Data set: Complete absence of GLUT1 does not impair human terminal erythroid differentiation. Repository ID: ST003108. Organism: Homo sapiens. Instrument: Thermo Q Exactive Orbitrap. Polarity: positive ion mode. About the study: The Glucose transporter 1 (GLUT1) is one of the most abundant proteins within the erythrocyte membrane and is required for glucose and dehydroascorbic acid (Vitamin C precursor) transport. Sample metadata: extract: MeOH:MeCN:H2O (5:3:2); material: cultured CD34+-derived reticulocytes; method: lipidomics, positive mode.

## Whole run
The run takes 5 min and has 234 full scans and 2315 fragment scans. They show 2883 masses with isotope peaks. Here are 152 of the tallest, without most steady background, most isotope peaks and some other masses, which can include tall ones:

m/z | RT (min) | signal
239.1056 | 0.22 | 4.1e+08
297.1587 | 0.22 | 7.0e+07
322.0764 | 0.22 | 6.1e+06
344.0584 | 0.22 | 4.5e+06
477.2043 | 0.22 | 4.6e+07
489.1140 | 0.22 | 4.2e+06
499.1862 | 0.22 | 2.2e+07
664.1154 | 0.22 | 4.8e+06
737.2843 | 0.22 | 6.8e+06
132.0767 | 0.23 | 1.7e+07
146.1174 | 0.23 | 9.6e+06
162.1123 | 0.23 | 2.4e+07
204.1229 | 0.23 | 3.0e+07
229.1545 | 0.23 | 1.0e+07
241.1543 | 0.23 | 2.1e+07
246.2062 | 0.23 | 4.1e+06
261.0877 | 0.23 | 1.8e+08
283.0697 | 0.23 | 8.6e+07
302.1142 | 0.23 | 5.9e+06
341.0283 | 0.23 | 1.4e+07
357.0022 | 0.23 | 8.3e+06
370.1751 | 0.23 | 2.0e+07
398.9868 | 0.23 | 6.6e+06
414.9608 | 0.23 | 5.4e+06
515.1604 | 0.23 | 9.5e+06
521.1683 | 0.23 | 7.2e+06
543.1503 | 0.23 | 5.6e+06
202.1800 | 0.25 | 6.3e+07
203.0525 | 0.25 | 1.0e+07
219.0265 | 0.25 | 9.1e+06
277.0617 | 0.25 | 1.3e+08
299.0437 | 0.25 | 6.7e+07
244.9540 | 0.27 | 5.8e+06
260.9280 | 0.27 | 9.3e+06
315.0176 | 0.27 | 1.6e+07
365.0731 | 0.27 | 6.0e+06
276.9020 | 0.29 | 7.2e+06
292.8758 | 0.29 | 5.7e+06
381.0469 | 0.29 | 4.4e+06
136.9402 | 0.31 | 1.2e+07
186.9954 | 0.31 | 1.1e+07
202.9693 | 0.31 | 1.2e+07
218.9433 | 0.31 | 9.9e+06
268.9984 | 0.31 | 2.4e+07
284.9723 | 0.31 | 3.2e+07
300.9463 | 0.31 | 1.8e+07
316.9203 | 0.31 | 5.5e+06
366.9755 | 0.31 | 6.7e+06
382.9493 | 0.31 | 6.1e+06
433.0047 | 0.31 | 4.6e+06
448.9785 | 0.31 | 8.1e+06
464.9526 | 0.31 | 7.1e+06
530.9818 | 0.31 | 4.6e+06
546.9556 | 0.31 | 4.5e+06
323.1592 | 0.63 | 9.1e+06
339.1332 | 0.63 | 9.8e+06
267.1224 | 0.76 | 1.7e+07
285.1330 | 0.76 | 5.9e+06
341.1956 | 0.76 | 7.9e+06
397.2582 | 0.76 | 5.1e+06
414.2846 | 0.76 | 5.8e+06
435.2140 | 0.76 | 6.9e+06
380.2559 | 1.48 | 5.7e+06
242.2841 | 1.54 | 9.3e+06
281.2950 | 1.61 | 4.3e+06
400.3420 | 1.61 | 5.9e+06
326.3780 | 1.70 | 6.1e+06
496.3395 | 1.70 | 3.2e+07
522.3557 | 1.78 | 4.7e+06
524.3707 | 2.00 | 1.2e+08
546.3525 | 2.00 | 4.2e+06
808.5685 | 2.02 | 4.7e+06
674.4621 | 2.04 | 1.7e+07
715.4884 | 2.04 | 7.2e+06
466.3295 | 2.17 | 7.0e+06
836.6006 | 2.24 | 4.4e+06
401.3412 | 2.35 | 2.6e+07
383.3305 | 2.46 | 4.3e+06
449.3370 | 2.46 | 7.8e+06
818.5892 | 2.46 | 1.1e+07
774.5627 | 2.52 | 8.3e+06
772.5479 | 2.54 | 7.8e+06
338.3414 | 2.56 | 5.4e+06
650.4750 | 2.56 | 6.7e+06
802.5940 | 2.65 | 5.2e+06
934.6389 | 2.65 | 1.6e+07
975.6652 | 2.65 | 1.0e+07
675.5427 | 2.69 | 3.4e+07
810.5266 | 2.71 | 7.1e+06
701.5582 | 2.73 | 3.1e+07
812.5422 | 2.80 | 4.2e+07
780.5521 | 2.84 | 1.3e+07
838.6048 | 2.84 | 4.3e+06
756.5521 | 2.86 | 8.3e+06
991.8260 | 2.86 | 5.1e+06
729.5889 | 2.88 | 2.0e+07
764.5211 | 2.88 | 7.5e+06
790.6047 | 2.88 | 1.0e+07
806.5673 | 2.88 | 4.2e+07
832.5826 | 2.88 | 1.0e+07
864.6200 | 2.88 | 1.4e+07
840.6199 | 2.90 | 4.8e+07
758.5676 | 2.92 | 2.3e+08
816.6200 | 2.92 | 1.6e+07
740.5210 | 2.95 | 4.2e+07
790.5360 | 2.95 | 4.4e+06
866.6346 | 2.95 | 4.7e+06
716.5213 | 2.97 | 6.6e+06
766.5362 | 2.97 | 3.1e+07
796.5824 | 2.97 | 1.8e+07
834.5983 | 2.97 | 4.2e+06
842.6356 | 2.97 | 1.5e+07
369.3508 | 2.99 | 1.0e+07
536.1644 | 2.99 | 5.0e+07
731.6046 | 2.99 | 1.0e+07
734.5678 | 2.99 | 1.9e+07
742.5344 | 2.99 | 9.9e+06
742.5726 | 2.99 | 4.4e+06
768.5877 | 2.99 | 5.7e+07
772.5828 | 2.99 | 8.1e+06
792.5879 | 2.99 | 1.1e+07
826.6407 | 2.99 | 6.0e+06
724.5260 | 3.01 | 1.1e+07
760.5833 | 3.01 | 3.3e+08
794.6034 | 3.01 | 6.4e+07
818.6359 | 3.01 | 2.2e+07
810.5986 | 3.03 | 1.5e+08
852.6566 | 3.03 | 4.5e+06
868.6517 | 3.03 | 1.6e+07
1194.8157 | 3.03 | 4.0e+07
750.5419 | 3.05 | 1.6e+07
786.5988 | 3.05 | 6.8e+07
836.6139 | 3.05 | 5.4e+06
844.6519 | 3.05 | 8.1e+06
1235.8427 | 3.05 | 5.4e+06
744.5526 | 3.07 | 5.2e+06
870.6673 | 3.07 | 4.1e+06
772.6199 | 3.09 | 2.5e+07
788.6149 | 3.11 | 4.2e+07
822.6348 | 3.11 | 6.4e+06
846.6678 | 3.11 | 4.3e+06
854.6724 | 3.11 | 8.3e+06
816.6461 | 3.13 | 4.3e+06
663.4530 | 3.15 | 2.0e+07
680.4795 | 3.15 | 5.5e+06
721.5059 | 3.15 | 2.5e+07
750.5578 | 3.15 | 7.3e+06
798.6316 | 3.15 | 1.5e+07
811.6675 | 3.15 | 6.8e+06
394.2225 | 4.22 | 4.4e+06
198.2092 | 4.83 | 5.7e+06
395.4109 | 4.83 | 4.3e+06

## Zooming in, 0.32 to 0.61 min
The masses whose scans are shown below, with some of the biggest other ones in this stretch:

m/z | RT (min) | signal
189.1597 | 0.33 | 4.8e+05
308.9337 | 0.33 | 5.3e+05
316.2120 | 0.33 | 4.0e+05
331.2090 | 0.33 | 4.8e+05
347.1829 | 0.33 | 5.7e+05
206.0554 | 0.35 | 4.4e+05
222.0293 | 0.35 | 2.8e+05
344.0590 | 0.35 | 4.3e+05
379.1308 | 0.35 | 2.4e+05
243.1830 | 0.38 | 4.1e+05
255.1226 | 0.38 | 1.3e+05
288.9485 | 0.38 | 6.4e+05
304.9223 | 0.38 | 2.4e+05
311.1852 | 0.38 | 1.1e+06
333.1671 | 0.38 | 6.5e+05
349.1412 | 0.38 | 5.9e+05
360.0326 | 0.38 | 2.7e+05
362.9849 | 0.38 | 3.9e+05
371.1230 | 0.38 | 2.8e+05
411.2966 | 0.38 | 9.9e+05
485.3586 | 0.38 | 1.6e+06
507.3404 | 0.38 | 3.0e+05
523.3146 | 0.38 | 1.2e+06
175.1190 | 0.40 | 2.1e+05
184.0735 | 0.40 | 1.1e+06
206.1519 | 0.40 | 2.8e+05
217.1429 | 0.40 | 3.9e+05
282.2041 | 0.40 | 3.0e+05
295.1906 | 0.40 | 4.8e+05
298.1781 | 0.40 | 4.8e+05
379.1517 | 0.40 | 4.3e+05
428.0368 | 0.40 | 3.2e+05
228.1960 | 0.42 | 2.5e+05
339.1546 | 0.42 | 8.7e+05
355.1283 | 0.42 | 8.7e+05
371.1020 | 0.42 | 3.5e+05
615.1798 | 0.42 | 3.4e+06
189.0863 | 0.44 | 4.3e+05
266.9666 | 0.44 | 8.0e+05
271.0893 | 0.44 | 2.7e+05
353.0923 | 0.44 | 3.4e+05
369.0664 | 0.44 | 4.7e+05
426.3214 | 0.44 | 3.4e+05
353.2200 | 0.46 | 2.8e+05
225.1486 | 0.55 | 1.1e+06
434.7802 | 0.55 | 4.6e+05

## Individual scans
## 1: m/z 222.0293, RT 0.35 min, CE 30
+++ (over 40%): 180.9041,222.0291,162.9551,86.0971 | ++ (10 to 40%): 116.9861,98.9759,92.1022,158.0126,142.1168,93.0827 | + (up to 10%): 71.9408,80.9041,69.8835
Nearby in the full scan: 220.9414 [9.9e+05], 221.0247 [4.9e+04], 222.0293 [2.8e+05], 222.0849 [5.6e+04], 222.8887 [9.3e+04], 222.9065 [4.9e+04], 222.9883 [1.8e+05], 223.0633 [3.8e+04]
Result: Composition C5H14KNO4P+; not identified further. Another ion of the same compound would help confirm this.

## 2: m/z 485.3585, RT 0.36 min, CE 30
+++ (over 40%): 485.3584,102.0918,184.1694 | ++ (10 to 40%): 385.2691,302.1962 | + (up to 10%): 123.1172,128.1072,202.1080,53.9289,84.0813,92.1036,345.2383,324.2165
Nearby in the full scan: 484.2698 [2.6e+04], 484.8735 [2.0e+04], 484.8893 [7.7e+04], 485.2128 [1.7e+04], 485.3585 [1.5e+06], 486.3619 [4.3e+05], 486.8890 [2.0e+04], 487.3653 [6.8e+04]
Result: Likely formula C26H48N2O6 ([M+H]+, ion C26H49N2O6+). Estimated probability 0.98.
Fragment ions:
- 485.3584 = precursor
- 302.1962 = C15H28NO5+
- 202.1080 = C9H16NO4+
- 184.1694 = C11H22NO+
- 128.1072 = C7H14NO+
- 123.1172 = C9H15+
- 102.0918 = C5H12NO+
Ranked candidates for C26H48N2O6 [M+H]+:
- CC1(C)CC(OC(=O)CCC(=O)OC2CC(C)(C)N(CCO)C(C)(C)C2)CC(C)(C)N1CCO (49%)
- CCON1C(C)(C)CC(OC(=O)CCC(=O)OC2CC(C)(C)N(OCC)C(C)(C)C2)CC1(C)C (5%)
- something else (46%)

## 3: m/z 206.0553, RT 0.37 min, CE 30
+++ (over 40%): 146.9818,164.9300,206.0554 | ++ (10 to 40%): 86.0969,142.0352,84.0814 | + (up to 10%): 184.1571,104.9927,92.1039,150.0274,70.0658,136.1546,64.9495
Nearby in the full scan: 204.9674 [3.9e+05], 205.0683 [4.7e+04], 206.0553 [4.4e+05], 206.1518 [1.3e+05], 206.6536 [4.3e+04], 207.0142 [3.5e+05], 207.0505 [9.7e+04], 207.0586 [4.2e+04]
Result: Elutes with scan 1, and the two masses fit one molecule, C5H14NO4P, as [M+K]+ there and [M+Na]+ here. Tentatively Phosphocholine, C[N+](C)(C)CCOP(=O)([O-])O (C5H14NO4P, [M+Na]+). Estimated probability 0.66.
Fragment ions:
- 206.0554 = precursor
- 146.9818 = C2H5NaO4P+ loss of C3H9N
- 86.0969 = C5H12N+
- 84.0814 = C5H10N+
Ranked candidates for C5H14NO4P [M+Na]+:
- Phosphocholine, C[N+](C)(C)CCOP(=O)([O-])O (66%)
- something else (34%)

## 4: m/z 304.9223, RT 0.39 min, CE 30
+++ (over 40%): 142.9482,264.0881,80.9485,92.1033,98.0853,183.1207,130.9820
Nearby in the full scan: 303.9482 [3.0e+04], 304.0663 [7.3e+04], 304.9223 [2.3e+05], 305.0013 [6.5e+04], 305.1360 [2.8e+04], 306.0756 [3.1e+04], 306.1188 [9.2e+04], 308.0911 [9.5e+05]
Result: Tentatively dichlorphenamide, NS(=O)(=O)c1cc(Cl)c(Cl)c(S(N)(=O)=O)c1 (C6H6Cl2N2O4S2, [M+H]+). Much of the strong signal is not assigned to this ion.

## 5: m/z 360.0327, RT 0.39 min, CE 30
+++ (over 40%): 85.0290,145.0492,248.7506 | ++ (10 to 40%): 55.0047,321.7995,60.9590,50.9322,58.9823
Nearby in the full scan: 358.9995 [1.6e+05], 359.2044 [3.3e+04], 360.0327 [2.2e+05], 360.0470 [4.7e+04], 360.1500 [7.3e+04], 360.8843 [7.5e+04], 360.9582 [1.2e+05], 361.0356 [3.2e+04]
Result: Likely formula C11H15NO10 ([M+K]+, ion C11H15KNO10+). Estimated probability 0.93. Class: Carboxylic acids and derivatives. Another ion of the same compound would help confirm this.
Fragment ions:
- 145.0492 = C6H9O4+
- 85.0290 = C4H5O2+

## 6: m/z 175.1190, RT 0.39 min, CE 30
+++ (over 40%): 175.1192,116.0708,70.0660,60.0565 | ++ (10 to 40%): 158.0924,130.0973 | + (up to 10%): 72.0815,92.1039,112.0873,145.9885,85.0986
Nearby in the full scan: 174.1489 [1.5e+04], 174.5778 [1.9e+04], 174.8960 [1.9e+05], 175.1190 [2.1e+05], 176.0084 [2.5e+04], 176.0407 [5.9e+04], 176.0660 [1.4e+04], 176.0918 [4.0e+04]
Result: Level 2: Arginine | C6H14N4O2 | [M+H]+ | N=C(N)NCCCC(N)C(=O)O.
Fragment ions:
- 175.1192 = precursor
- 158.0924 = C6H12N3O2+ loss of NH3
- 130.0973 = C5H12N3O+ loss of CH3NO
- 116.0708 = C5H10NO2+ loss of CH5N3
- 112.0873 = C5H10N3+ loss of CH5NO2
- 72.0815 = C4H10N+
- 70.0660 = C4H8N+

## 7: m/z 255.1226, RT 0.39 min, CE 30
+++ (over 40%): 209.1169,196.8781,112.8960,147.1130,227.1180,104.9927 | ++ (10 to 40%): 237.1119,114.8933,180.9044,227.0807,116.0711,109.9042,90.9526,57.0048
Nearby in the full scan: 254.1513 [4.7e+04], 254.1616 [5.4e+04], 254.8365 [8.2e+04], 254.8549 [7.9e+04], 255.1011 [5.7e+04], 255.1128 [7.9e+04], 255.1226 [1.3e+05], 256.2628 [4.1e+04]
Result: Composition C13H19O5+; not identified further. A better scan would help confirm this. Much of the strong signal is not assigned to this ion. The spectrum may be mixed.

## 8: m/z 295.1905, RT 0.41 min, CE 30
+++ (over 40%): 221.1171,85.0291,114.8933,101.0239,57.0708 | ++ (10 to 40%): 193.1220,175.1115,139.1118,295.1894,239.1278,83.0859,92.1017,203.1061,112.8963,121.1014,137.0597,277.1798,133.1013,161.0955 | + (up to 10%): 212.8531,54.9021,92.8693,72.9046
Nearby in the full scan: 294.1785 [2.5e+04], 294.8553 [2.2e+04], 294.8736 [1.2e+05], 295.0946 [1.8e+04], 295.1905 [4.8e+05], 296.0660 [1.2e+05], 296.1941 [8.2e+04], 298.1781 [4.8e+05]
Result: Likely formula C17H26O4 ([M+H]+, ion C17H27O4+). Estimated probability 0.85.
Fragment ions:
- 295.1894 = precursor
- 277.1798 = C17H25O3+ loss of H2O
- 239.1278 = C13H19O4+ loss of C4H8
- 221.1171 = C13H17O3+ loss of C4H10O
- 193.1220 = C12H17O2+
- 175.1115 = C12H15O+
- 139.1118 = C9H15O+
- 137.0597 = C8H9O2+
- 133.1013 = C10H13+
- 121.1014 = C9H13+
- 101.0239 = C4H5O3+
- 85.0291 = C4H5O2+
- 83.0859 = C6H11+
- 57.0708 = C4H9+

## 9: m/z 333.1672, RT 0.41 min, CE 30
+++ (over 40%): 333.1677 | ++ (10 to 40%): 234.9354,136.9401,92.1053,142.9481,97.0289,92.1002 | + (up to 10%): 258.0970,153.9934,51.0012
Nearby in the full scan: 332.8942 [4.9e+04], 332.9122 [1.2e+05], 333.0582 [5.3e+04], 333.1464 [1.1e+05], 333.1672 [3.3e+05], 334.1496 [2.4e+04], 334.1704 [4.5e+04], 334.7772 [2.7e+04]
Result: Ion formula probably C17H26NaO5+. Another ion of the same compound would help confirm this. The spectrum may be mixed.

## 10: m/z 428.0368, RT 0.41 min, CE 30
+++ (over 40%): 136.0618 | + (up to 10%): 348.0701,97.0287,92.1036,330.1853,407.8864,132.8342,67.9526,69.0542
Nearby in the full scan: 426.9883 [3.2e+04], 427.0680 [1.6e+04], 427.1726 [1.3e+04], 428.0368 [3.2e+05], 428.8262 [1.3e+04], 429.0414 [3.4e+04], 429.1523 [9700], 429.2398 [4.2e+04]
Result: Tentatively Adenosine 5'-diphosphate, Nc1ncnc2c1ncn2C1OC(COP(=O)(O)OP(=O)(O)O)C(O)C1O (C10H15N5O10P2, [M+H]+). Estimated probability 0.69.
Fragment ions:
- 97.0287 = C5H5O2+
Ranked candidates for C10H15N5O10P2 [M+H]+:
- Adenosine 5'-diphosphate, Nc1ncnc2c1ncn2C1OC(COP(=O)(O)OP(=O)(O)O)C(O)C1O (69%)
- Adenosine 3',5'-diphosphate, Nc1ncnc2c1ncn2C1OC(COP(=O)(O)O)C(OP(=O)(O)O)C1O (5%)
- something else (26%)

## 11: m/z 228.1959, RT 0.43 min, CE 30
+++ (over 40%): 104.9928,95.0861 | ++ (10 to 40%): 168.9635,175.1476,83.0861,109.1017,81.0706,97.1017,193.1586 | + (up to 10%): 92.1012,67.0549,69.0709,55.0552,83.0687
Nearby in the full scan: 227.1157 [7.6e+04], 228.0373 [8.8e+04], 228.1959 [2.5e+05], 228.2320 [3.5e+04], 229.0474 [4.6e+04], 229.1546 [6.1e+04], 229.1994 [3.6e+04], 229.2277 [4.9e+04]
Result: Composition C13H26NO2+; not identified further.

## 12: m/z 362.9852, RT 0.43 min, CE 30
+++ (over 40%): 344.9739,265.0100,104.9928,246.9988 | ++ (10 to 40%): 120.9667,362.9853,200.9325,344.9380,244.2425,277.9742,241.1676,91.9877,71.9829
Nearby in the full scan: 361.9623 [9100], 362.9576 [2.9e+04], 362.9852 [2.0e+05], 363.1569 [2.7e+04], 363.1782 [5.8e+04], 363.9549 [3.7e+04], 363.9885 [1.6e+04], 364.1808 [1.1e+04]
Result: Likely formula C6H14O12P2 ([M+Na]+, ion C6H14NaO12P2+).

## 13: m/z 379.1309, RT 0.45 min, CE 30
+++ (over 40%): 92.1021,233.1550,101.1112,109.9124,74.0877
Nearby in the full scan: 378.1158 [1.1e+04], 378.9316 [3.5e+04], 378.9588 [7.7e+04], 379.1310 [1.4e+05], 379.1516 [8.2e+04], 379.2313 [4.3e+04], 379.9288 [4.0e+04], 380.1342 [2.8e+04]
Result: Composition C21H24KO4+; not identified further. Another ion of the same compound would help confirm this. Much of the strong signal is not assigned to this ion. The spectrum may be mixed.

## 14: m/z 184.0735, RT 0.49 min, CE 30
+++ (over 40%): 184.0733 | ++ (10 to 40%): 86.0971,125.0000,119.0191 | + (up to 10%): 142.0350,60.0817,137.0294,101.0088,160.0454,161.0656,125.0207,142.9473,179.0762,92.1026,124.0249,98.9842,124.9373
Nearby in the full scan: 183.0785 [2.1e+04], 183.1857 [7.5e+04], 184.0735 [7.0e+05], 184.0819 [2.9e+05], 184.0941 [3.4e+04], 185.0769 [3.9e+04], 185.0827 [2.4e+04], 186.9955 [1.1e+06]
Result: Appears at about the same time as scan 3, and the two masses fit one molecule, C5H14NO4P, as [M+Na]+ there and [M+H]+ here. The ion is then C5H15NO4P+.
Fragment ions:
- 184.0733 = precursor
- 125.0000 = C2H6O4P+ loss of C3H9N
- 86.0971 = C5H12N+ loss of H3PO4
- 60.0817 = C3H10N+

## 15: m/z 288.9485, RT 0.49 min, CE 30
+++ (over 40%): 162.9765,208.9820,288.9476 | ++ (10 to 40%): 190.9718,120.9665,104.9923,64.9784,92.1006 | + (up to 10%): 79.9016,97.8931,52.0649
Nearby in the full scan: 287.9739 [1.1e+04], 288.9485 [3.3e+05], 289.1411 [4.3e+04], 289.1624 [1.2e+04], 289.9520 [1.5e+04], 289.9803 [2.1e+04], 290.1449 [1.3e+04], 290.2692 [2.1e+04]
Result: Tentatively 2,3-Bisphosphoglyceric acid, O=C(O)C(COP(=O)(O)O)OP(=O)(O)O (C3H8O10P2, [M+Na]+). Estimated probability 0.59.
Fragment ions:
- 288.9476 = precursor
- 208.9820 = C3H7NaO7P+ loss of HPO3
- 190.9718 = C3H5NaO6P+ loss of H3PO4
- 162.9765 = C2H5NaO5P+
Ranked candidates for C3H8O10P2 [M+Na]+:
- 2,3-Bisphosphoglyceric acid, O=C(O)C(COP(=O)(O)O)OP(=O)(O)O (59%)
- 1,3-Bisphosphoglyceric acid, O=C(OP(=O)(O)O)C(O)COP(=O)(O)O (24%)
- O=C(O)C(O)COP(=O)(O)OP(=O)(O)O (4%)
- phosphono 3-hydroxy-2-phosphonooxypropanoate, O=C(OP(=O)(O)O)C(CO)OP(=O)(O)O (4%)
- something else (9%)

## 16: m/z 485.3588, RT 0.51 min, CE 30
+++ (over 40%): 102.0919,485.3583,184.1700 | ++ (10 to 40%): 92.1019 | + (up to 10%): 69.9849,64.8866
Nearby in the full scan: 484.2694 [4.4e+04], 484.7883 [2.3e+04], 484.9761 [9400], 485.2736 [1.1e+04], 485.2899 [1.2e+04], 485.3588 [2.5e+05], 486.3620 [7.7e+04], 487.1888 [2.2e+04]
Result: Ion formula probably C26H49N2O6+. Estimated probability 0.61.
Fragment ions:
- 485.3583 = precursor
- 184.1700 = C11H22NO+
- 102.0919 = C5H12NO+
Ranked candidates for C26H48N2O6 [M+H]+:
- CCON1C(C)(C)CC(OC(=O)CCC(=O)OC2CC(C)(C)N(OCC)C(C)(C)C2)CC1(C)C (28%)
- CC(O)N1C(C)(C)CC(OC(=O)CCC(=O)OC2CC(C)(C)N(C(C)O)C(C)(C)C2)CC1(C)C (8%)
- CC1(C)CC(OC(=O)CCC(=O)OC2CC(C)(C)N(CCO)C(C)(C)C2)CC(C)(C)N1CCO (7%)
- CC1(C)CC(C(CC(=O)O)(C(=O)O)C2CC(C)(C)N(CCO)C(C)(C)C2)CC(C)(C)N1CCO (4%)
- something else (53%)

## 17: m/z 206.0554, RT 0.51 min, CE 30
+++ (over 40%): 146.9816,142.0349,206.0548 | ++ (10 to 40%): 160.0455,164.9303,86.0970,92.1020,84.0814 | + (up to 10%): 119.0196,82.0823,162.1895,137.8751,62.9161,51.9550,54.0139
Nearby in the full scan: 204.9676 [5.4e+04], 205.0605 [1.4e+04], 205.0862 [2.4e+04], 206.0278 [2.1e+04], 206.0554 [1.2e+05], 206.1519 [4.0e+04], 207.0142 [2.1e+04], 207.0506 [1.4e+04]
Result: Appears at about the same time as scan 1, and the two masses fit one molecule, C5H14NO4P, as [M+K]+ there and [M+Na]+ here. The ion is then C5H14NNaO4P+.

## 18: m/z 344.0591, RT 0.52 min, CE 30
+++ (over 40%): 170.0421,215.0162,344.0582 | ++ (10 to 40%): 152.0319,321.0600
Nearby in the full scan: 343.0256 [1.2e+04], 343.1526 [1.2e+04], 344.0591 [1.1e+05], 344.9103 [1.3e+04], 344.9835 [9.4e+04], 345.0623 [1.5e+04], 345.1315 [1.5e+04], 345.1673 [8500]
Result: Elutes with scan 5, and together they fit one molecule, C11H15NO10, as [M+K]+ there and [M+Na]+ here. The ion is then C11H15NNaO10+.
Fragment ions:
- 344.0582 = precursor
- 215.0162 = C6H8NaO7+
- 170.0421 = C5H9NNaO4+
- 152.0319 = C5H7NNaO3+
Ranked candidates for C11H15NO10 [M+Na]+:
- O=C(O)CCC(NC(=O)C(O)(CC(=O)O)CC(=O)O)C(=O)O (12%)
- NC(CCC(=O)OC(C(=O)O)C(CC(=O)O)C(=O)O)C(=O)O (3%)
- something else (85%)

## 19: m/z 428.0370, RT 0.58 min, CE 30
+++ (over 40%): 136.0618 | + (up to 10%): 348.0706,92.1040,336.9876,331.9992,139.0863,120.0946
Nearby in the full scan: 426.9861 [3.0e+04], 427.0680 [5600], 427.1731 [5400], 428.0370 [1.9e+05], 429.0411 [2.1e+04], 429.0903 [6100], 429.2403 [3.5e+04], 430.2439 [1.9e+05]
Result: Tentatively Adenosine 5'-diphosphate, Nc1ncnc2c1ncn2C1OC(COP(=O)(O)OP(=O)(O)O)C(O)C1O (C10H15N5O10P2, [M+H]+). Estimated probability 0.50. Class: Purine nucleotides.
Fragment ions:
- 348.0706 = C10H15N5O7P+ loss of HPO3
Ranked candidates for C10H15N5O10P2 [M+H]+:
- Adenosine 5'-diphosphate, Nc1ncnc2c1ncn2C1OC(COP(=O)(O)OP(=O)(O)O)C(O)C1O (50%)
- Adenosine 3',5'-diphosphate, Nc1ncnc2c1ncn2C1OC(COP(=O)(O)O)C(OP(=O)(O)O)C1O (5%)
- Nc1ncnc2c1ncn2C1OC(COP(=O)(O)O)C(O)(P(=O)(O)O)C1O (3%)
- something else (42%)

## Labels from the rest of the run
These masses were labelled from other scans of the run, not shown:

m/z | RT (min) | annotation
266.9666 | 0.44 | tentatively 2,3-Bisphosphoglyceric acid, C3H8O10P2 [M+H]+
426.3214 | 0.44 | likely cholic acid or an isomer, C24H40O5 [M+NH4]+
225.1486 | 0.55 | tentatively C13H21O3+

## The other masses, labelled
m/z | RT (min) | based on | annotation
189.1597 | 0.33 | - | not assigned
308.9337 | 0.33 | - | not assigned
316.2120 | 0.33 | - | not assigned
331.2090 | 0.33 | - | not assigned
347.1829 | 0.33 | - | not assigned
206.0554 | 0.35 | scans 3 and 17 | tentatively Phosphocholine, C5H14NO4P [M+Na]+
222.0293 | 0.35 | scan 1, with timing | probably [M+K]+ of the molecule that gives 206.0554 (tentatively Phosphocholine)
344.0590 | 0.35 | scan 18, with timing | probably [M+Na]+ of the molecule that gives 360.0326 (C11H15NO10)
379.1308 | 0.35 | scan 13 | probably C21H24KO4+ (the spectrum may be mixed)
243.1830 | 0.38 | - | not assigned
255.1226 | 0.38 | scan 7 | probably C13H19O5+ (the spectrum may be mixed)
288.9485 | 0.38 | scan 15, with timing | probably [M+Na]+ of the molecule that gives 266.9666 (tentatively 2,3-Bisphosphoglyceric acid)
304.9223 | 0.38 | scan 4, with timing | tentatively dichlorphenamide, C6H6Cl2N2O4S2 [M+H]+ (the spectrum may be mixed), though it may just be [M+K]+ of the molecule that gives 288.9485 (tentatively 2,3-Bisphosphoglyceric acid)
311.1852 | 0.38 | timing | probably [M+H]+ of the molecule that gives 333.1671 (tentatively C17H26O5)
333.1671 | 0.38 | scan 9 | tentatively C17H26NaO5+ (the spectrum may be mixed), which with 311.1852 and 349.1412 fits [M+Na]+ of C17H26O5
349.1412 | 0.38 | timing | probably [M+K]+ of the molecule that gives 333.1671 (tentatively C17H26O5)
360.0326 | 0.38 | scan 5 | probably C11H15NO10 [M+K]+
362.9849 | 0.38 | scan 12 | probably C6H14O12P2 [M+Na]+
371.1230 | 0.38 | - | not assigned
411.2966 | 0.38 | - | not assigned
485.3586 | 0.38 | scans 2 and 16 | probably C26H48N2O6 [M+H]+
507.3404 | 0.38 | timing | probably [M+Na]+ of the molecule that gives 485.3586 (C26H48N2O6)
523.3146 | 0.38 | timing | probably [M+K]+ of the molecule that gives 485.3586 (C26H48N2O6)
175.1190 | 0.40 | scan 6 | putatively Arginine, C6H14N4O2 [M+H]+
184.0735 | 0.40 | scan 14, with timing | probably [M+H]+ of the molecule that gives 206.0554 (tentatively Phosphocholine)
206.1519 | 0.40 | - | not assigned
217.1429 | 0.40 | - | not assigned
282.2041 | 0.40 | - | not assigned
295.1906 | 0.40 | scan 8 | probably C17H26O4 [M+H]+
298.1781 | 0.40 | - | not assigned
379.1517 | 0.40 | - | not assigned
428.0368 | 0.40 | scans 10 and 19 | tentatively Adenosine 5'-diphosphate, C10H15N5O10P2 [M+H]+
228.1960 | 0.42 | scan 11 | probably C13H26NO2+
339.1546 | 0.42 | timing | probably [M+2Na-H]+ of the molecule that gives 295.1906 (C17H26O4)
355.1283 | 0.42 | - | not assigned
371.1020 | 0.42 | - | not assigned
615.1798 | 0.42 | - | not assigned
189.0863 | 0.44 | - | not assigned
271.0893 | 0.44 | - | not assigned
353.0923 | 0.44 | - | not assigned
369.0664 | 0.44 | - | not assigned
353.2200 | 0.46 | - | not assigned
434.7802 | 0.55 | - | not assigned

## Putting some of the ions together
- At 0.35 min, 3 masses probably come from one molecule, tentatively Phosphocholine (C5H14NO4P): 206.0554 [M+Na]+, 184.0735 [M+H]+ and 222.0293 [M+K]+.
- At 0.38 min, 3 masses probably come from one molecule, C26H48N2O6: 485.3586 [M+H]+, 507.3404 [M+Na]+ and 523.3146 [M+K]+.
- At 0.38 min, 2 masses probably come from one molecule, C11H15NO10: 360.0326 [M+K]+ and 344.0590 [M+Na]+.
- At 0.38 min, 3 masses probably come from one molecule, C17H26O5: 333.1671 [M+Na]+, 311.1852 [M+H]+ and 349.1412 [M+K]+.
- At 0.40 min, 2 masses probably come from one molecule, C17H26O4: 295.1906 [M+H]+ and 339.1546 [M+2Na-H]+.
- At 0.44 min, 2 masses probably come from one molecule, tentatively 2,3-Bisphosphoglyceric acid (C3H8O10P2): 266.9666 [M+H]+ and 288.9485 [M+Na]+.